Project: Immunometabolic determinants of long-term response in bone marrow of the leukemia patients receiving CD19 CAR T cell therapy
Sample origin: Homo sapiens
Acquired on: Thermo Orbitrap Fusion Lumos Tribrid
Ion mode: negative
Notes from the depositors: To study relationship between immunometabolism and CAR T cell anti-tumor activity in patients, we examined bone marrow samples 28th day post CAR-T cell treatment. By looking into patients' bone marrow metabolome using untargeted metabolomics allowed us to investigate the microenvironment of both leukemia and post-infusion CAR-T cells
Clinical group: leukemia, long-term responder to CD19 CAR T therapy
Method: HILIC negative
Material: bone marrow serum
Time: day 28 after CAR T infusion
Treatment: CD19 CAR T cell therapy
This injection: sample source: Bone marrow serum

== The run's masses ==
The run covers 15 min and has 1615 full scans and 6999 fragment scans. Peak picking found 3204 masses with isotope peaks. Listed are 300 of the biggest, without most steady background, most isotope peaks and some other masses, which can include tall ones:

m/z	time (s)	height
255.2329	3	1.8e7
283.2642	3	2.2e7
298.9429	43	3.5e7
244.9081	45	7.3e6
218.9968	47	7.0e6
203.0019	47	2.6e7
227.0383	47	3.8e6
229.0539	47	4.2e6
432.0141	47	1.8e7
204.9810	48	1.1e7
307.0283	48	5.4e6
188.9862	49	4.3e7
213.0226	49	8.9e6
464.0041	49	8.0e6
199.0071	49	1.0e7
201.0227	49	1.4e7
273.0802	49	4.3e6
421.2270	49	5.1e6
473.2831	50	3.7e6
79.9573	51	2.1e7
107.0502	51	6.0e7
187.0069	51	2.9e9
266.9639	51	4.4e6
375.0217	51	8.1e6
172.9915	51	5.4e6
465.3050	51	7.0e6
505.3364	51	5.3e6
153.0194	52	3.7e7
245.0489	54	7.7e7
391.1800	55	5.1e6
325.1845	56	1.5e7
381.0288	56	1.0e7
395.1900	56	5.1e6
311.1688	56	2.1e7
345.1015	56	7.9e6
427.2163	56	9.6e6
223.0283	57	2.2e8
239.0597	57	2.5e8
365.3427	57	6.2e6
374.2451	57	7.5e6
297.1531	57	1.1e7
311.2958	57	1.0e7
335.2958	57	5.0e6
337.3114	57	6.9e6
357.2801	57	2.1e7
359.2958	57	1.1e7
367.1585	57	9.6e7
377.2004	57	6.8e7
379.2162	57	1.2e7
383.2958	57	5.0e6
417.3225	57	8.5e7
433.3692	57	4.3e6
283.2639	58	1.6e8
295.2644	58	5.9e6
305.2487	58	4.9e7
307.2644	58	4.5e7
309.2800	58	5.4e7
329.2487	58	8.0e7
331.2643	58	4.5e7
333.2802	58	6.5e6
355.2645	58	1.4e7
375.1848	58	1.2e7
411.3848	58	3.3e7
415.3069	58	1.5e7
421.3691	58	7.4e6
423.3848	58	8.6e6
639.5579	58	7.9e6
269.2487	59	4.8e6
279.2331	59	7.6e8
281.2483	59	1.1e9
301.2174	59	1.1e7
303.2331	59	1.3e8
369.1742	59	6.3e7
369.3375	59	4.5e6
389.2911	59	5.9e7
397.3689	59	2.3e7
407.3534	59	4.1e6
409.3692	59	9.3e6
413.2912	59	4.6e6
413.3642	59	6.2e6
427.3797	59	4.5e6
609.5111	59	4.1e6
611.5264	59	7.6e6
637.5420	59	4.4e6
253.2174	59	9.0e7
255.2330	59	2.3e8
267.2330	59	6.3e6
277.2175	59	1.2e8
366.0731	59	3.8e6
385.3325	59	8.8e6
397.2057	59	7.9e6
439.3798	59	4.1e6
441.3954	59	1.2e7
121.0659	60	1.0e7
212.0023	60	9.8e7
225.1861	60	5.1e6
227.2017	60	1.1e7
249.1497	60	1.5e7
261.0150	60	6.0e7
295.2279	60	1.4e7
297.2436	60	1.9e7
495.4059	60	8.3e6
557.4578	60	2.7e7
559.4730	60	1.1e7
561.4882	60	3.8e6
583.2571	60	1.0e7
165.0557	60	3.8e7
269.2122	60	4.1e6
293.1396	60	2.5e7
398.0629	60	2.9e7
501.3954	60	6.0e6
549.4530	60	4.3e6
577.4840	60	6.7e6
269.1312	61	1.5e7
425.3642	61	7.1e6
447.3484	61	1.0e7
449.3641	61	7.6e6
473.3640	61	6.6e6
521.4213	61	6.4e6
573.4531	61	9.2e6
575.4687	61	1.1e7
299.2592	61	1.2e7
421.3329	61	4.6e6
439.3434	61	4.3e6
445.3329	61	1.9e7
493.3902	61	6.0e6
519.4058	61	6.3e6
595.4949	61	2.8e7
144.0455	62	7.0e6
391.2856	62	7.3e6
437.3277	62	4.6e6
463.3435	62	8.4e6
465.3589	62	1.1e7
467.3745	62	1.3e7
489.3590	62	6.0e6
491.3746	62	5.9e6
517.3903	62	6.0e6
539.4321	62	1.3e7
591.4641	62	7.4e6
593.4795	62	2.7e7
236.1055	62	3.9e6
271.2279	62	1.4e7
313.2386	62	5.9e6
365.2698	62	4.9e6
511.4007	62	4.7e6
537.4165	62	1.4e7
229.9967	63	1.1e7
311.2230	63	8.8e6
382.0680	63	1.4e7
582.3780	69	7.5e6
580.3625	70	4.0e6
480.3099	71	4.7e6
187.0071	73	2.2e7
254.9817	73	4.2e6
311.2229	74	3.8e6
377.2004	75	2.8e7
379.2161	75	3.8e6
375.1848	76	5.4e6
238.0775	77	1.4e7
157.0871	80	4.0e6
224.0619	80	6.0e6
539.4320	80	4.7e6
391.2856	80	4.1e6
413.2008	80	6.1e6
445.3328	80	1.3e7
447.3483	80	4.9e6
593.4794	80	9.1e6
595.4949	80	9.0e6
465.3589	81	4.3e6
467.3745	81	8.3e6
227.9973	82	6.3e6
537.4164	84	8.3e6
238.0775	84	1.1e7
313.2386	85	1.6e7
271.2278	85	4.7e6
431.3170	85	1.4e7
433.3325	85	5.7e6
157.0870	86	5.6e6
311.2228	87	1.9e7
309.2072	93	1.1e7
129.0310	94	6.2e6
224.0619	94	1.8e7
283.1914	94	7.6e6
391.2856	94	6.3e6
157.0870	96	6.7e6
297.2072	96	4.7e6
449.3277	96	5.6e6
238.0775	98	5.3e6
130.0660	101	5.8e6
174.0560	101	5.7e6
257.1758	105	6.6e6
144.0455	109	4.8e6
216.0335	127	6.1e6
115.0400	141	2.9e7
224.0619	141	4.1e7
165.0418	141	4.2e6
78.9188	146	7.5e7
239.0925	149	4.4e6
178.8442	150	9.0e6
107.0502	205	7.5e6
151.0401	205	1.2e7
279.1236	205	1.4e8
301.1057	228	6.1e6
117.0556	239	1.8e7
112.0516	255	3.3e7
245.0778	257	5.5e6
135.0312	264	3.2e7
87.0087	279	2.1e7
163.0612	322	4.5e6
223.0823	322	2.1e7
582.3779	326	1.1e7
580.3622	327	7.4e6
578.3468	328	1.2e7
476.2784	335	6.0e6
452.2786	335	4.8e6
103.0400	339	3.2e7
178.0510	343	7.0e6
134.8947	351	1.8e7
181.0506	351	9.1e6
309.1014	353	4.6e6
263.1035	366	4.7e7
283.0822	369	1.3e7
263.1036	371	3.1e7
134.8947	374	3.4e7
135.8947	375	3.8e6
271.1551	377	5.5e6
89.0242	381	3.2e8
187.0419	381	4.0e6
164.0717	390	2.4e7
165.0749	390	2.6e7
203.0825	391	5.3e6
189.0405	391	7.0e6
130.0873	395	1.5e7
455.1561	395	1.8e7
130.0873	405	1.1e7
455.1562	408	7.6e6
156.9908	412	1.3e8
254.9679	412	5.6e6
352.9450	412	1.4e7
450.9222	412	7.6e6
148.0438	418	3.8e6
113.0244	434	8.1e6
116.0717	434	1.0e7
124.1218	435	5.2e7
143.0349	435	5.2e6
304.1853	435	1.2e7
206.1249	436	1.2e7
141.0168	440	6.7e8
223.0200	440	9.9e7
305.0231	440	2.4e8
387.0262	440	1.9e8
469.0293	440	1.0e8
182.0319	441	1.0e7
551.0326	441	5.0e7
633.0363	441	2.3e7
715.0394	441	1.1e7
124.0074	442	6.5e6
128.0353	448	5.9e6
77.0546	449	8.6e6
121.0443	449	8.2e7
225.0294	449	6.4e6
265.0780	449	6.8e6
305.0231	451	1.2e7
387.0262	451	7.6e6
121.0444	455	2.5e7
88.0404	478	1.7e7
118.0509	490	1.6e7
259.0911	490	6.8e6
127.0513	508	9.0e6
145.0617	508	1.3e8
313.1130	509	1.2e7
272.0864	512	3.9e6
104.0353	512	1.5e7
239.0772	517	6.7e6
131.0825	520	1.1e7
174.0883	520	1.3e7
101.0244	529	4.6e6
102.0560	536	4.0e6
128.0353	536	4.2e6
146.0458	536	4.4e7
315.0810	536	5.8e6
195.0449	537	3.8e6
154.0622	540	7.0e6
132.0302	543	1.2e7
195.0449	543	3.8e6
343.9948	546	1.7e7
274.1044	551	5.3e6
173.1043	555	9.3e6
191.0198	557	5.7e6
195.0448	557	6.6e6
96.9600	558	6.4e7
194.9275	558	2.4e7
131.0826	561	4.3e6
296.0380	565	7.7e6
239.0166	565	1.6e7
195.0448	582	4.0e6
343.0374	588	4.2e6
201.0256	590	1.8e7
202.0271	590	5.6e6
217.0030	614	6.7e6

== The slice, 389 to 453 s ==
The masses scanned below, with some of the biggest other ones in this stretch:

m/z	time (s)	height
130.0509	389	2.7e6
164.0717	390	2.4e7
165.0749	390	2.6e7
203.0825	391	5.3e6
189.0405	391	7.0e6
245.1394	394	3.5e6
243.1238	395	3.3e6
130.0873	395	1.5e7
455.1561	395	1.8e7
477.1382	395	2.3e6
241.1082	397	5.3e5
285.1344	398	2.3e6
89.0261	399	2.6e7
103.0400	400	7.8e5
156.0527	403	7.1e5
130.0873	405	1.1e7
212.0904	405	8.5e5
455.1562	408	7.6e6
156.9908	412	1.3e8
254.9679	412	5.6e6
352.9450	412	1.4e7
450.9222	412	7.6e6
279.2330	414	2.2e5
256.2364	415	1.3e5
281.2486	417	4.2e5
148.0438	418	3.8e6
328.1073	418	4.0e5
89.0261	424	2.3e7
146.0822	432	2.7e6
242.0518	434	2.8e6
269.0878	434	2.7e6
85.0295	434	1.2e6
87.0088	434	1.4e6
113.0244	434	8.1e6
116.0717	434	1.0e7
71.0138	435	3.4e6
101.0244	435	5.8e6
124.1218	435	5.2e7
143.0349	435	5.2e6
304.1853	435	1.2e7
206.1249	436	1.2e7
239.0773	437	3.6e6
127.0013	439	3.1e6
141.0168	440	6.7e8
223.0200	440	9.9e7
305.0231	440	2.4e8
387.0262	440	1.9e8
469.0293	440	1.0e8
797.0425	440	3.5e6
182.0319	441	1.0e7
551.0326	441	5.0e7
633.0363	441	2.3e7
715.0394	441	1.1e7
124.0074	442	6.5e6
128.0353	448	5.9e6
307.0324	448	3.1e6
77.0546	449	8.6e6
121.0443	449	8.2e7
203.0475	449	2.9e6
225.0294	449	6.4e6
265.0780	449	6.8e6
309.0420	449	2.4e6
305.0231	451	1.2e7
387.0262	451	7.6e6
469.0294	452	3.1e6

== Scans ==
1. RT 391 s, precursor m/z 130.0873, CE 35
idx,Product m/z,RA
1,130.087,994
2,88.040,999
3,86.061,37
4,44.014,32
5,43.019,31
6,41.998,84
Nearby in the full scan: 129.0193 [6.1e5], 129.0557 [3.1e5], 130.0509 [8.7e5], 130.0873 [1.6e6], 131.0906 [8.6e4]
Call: Assigned ions: 88.040 C3H6NO2-, 41.998 CNO-. Composition C6H12NO2-; not identified further. Likely class: Carboxylic acids and derivatives.

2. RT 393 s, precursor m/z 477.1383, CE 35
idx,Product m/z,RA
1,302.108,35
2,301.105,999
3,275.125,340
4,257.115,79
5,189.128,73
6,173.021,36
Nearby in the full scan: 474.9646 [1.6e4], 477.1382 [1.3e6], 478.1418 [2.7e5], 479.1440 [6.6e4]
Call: Likely formula C21H28O11 ([M+Na-2H]-, ion C21H26NaO11-). Another ion of the same compound would help confirm this.

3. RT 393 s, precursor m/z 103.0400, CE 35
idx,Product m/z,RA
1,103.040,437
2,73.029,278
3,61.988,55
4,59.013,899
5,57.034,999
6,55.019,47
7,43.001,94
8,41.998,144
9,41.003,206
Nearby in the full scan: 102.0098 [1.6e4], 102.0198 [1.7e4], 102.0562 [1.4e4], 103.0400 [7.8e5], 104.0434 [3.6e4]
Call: Assigned ions: 59.013 C2H3O2-, 57.034 C3H5O-. Composition C4H7O3-; not identified further.

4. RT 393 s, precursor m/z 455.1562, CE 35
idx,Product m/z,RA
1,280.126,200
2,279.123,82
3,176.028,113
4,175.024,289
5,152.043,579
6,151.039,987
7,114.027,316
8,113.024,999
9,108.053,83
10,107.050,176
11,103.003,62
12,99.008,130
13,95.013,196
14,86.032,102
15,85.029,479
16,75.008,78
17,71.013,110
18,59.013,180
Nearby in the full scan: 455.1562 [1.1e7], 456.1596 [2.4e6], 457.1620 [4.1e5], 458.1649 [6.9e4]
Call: Comes out with scan 2, and together they fit one molecule, C21H28O11, as [M+Na-2H]- there and [M-H]- here. So this ion is probably C21H27O11-.

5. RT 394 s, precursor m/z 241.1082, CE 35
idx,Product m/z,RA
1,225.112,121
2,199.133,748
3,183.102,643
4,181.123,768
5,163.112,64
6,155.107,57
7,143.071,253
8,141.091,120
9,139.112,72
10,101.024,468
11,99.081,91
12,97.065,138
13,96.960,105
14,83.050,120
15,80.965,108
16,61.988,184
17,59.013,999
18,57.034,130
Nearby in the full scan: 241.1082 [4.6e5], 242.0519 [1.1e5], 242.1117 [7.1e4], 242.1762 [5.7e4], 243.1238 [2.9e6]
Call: Tentative composition C12H17O5-.

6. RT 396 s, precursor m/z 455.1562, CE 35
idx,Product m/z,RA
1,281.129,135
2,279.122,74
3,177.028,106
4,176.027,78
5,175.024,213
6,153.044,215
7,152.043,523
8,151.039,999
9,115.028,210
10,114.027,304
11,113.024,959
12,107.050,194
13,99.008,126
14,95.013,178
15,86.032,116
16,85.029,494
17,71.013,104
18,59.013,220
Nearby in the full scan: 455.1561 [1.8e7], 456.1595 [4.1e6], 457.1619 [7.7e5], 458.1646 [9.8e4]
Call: Appears at about the same time as scan 2, and together they fit one molecule, C21H28O11, as [M+Na-2H]- there and [M-H]- here. So this ion is probably C21H27O11-.

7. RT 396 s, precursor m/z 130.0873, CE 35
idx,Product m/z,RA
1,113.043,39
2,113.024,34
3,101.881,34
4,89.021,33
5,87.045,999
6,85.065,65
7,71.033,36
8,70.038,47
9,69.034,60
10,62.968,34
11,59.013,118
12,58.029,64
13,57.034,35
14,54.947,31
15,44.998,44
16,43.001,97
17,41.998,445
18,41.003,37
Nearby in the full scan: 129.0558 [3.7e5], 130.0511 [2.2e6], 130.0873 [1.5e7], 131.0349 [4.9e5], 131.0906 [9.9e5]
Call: Assigned ions: 87.045 C4H7O2-, 85.065 C5H9O-, 69.034 C4H5O-, 59.013 C2H3O2-, 58.029 C2H4NO-, 41.998 CNO-. Composition C6H12NO2-; not identified further.

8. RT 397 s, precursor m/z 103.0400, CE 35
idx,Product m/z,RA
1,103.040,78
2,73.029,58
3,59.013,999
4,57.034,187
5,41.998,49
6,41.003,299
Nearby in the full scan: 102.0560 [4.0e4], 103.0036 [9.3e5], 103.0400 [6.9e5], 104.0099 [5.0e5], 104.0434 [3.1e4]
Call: Peaks explained: 59.013 C2H3O2-, 41.003 C2HO-. Composition C4H7O3-; not identified further.

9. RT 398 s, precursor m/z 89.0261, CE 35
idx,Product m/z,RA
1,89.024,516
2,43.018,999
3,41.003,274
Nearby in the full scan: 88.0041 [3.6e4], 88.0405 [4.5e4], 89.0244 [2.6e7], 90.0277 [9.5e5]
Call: Assigned product ions: 43.018 C2H3O-, 41.003 C2HO-. Composition C3H5O3-; not identified further.

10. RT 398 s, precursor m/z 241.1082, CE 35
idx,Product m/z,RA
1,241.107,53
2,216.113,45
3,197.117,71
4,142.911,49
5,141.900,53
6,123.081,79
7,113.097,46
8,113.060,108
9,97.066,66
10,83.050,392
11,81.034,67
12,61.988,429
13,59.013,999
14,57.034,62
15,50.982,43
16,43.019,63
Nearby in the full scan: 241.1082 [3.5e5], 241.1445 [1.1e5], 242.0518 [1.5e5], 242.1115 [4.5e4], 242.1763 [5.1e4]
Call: Fragment formulas: 83.050 C5H7O-, 59.013 C2H3O2-. Composition C12H17O5-; not identified further.

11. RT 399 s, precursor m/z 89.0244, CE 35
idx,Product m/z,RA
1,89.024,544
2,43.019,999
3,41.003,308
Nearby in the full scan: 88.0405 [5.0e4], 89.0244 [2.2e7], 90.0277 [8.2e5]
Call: Fragments: 43.019 C2H3O-, 41.003 C2HO-. Composition C3H5O3-; not identified further.

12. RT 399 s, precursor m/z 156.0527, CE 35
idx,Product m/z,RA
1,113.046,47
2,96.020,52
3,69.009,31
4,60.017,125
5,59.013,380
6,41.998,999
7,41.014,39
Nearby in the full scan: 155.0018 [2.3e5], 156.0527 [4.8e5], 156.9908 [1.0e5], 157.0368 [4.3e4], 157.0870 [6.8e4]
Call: Assigned ions: 96.020 C3H2N3O-, 41.998 CNO-. Likely formula C4H7N5O2 ([M-H]-, ion C4H6N5O2-).
Possible structures for C4H7N5O2 [M-H]- (probability): 5-guanidinohydantoin, N=C(N)NC1NC(=O)NC1=O, p=0.06 | 2,4-diamino-5-hydroxyimino-1,2-dihydropyrimidin-6-one, NC1=NC(N)NC(=O)C1=NO, p=0.05 | not listed, p=0.89

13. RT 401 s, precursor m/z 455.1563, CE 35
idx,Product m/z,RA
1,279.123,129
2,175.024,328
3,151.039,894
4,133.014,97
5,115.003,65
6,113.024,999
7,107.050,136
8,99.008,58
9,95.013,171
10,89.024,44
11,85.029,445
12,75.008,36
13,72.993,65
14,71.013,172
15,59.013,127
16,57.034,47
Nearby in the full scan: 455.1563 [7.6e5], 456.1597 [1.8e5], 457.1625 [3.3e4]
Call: Comes out with scan 2, and the two masses fit one molecule, C21H28O11, as [M+Na-2H]- there and [M-H]- here. So this ion is probably C21H27O11-.

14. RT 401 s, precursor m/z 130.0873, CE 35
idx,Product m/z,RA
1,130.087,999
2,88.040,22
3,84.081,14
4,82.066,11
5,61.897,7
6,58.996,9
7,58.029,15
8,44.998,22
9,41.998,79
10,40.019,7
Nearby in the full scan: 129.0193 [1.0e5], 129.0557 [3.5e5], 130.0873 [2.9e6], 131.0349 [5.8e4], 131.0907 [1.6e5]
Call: Fragment formulas: 88.040 C3H6NO2-, 84.081 C5H10N-, 82.066 C5H8N-, 58.029 C2H4NO-, 44.998 CHO2-, 41.998 CNO-. Composition C6H12NO2-; not identified further.

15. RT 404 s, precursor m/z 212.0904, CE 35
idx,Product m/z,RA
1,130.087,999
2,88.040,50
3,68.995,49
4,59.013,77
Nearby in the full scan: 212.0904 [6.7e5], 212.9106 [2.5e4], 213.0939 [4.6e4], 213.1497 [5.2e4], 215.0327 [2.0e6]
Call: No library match. No formula scored well. Low-mass fragments fit 130.087 C6H12NO2-, 59.013 C2H3O2-.

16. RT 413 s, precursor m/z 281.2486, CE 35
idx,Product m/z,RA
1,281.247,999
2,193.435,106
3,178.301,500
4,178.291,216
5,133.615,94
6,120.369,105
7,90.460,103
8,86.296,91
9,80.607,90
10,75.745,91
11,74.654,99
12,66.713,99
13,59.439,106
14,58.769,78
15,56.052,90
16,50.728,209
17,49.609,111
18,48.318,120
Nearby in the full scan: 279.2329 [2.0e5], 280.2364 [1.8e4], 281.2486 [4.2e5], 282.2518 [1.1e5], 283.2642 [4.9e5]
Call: Tentative composition C18H33O2-. This scan alone may not settle the call. Much of the strong signal is not assigned to this ion.

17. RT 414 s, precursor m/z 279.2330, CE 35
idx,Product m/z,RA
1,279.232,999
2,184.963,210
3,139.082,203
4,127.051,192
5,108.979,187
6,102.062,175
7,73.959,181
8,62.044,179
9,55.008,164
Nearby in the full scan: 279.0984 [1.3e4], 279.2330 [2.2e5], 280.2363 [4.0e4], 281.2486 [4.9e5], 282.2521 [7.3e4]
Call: Tentative composition C18H31O2-. Much of the strong signal is not assigned to this ion.

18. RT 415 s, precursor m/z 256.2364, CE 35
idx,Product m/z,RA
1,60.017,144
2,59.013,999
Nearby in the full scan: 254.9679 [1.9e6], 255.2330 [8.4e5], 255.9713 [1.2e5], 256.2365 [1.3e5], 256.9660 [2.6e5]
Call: Likely formula C16H32O2 ([M-H]-, ion C16H31O2-). Likely class: Fatty Acyls. The selected precursor is its M+1 isotope peak. The spectrum may be mixed.

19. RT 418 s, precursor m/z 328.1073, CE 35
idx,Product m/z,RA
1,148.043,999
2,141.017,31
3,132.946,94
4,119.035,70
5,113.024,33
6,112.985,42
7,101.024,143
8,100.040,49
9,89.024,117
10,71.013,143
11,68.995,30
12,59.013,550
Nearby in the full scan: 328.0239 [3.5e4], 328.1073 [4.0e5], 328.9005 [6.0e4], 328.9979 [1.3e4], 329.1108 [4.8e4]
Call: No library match. Ranked ion formulas (unconfirmed): C11H22NO8S- 0.75. Under C11H22NO8S-: peaks explained: 148.043 C5H10NO2S-, 101.024 C4H5O3-, 59.013 C2H3O2-. Neutral losses: C6H12O6 to 148.043.

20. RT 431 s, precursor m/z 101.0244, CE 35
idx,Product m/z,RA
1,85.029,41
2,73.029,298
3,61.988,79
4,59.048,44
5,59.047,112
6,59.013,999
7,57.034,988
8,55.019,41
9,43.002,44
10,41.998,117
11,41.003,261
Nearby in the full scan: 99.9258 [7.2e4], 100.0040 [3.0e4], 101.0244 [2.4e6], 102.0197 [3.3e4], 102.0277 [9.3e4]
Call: Peaks explained: 73.029 C3H5O2-, 59.013 C2H3O2-, 57.034 C3H5O-, 55.019 C3H3O-, 41.003 C2HO-. Composition C4H5O3-; not identified further.

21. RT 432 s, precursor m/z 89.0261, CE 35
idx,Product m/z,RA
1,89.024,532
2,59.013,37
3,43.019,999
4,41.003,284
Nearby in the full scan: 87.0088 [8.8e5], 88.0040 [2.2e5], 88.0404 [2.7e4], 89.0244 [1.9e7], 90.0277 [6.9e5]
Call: Fragment formulas: 43.019 C2H3O-, 41.003 C2HO-. Composition C3H5O3-; not identified further.

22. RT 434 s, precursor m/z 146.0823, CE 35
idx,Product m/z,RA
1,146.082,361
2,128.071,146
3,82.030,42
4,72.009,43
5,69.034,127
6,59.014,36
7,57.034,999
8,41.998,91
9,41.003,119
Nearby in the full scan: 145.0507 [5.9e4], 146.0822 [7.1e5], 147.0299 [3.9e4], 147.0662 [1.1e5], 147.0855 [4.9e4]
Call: Peaks explained: 128.071 C6H10NO2-, 69.034 C4H5O-, 57.034 C3H5O-. Likely formula C6H13NO3 ([M-H]-, ion C6H12NO3-).
Possible structures for C6H13NO3 [M-H]- (probability): 4-hydroxy-leucine, CC(C)(O)CC(N)C(=O)O, p=0.25 | 2-amino-4-hydroxyhexanoic acid, CCC(O)CC(N)C(=O)O, p=0.06 | not listed, p=0.69

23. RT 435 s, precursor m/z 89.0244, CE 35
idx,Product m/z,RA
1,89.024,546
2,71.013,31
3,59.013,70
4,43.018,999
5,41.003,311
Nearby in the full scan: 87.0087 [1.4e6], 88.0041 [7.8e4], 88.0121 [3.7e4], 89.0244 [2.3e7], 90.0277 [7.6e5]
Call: Composition C3H5O3-; not identified further.

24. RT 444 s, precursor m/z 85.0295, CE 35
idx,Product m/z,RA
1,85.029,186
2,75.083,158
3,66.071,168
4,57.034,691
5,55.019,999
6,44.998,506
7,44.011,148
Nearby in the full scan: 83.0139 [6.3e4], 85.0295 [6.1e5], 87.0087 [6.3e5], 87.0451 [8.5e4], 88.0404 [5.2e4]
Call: Peaks explained: 57.034 C3H5O-, 55.019 C3H3O-, 44.998 CHO2-. Likely formula C4H6O2 ([M-H]-, ion C4H5O2-).
Possible structures for C4H6O2 [M-H]- (probability): Methacrylic acid, C=C(C)C(=O)O, p=0.12 | Crotonic acid, CC=CC(=O)O, p=0.11 | 2-hydroxybut-2-enal, CC=C(O)C=O, p=0.05 | not listed, p=0.72

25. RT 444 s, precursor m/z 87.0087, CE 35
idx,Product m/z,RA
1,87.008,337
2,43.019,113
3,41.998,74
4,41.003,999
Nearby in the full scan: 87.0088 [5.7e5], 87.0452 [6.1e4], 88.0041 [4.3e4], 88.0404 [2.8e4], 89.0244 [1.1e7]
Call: Peaks explained: 43.019 C2H3O-, 41.003 C2HO-. Composition C3H3O3-; not identified further. Possibly formed in the source.

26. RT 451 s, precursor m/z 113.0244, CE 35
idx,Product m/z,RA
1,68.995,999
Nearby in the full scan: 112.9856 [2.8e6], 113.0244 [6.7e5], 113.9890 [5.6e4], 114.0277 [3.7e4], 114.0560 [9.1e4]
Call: Likely formula C5H6O3 ([M-H]-, ion C5H5O3-). Much of the strong signal is not assigned to this ion. The spectrum may be mixed.

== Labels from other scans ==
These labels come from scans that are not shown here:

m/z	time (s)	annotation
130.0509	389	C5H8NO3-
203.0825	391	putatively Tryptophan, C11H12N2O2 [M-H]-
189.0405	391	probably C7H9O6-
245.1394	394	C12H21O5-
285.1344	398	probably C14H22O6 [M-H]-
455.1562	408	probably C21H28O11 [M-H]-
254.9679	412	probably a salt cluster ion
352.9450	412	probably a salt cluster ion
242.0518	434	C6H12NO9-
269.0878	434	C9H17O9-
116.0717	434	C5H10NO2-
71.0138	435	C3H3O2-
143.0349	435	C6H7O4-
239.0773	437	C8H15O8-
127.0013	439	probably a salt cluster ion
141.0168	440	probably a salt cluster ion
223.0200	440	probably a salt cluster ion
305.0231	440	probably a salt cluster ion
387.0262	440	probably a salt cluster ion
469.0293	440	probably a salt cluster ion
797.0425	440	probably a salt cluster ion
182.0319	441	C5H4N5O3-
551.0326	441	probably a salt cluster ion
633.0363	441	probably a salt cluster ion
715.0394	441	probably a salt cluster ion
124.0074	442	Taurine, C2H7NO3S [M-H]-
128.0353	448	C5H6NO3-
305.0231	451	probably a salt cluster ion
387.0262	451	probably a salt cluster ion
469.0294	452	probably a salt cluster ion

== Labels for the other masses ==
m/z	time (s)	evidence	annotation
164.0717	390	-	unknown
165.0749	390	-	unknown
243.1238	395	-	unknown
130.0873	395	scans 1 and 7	C6H12NO2-
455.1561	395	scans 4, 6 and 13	probably C21H28O11 [M-H]-
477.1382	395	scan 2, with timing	probably [M+Na-2H]- of the molecule that gives 455.1561 (C21H28O11)
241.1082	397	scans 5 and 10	tentatively C12H17O5-
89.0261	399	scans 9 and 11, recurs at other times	C3H5O3- (perhaps background, or a peak's tail)
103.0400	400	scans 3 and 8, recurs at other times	C4H7O3- (perhaps background, or a peak's tail)
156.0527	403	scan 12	probably C4H7N5O2 [M-H]-
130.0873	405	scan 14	C6H12NO2-
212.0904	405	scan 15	unknown
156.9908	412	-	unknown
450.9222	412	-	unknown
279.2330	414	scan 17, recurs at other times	tentatively C18H31O2- (the spectrum may be mixed) (perhaps background, or a peak's tail)
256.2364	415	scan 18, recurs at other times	perhaps an isotope peak of C16H31O2- (perhaps background, or a peak's tail)
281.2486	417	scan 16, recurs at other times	tentatively C18H33O2- (the spectrum may be mixed) (perhaps background, or a peak's tail)
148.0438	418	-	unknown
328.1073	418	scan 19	unknown
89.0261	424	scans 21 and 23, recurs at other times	C3H5O3- (perhaps background, or a peak's tail)
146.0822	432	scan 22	probably C6H13NO3 [M-H]-
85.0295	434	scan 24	probably C4H6O2 [M-H]-
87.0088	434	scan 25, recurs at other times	C3H3O3- (perhaps background, or a peak's tail)
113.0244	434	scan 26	probably C5H6O3 [M-H]- (the spectrum may be mixed)
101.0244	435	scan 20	C4H5O3-
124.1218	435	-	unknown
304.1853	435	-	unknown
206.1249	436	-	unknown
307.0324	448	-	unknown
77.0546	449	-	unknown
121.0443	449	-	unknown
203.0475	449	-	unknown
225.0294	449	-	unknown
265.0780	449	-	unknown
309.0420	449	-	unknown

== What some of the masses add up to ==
- At 395 s, 2 masses probably come from one molecule, C21H28O11: 455.1561 [M-H]- and 477.1382 [M+Na-2H]-.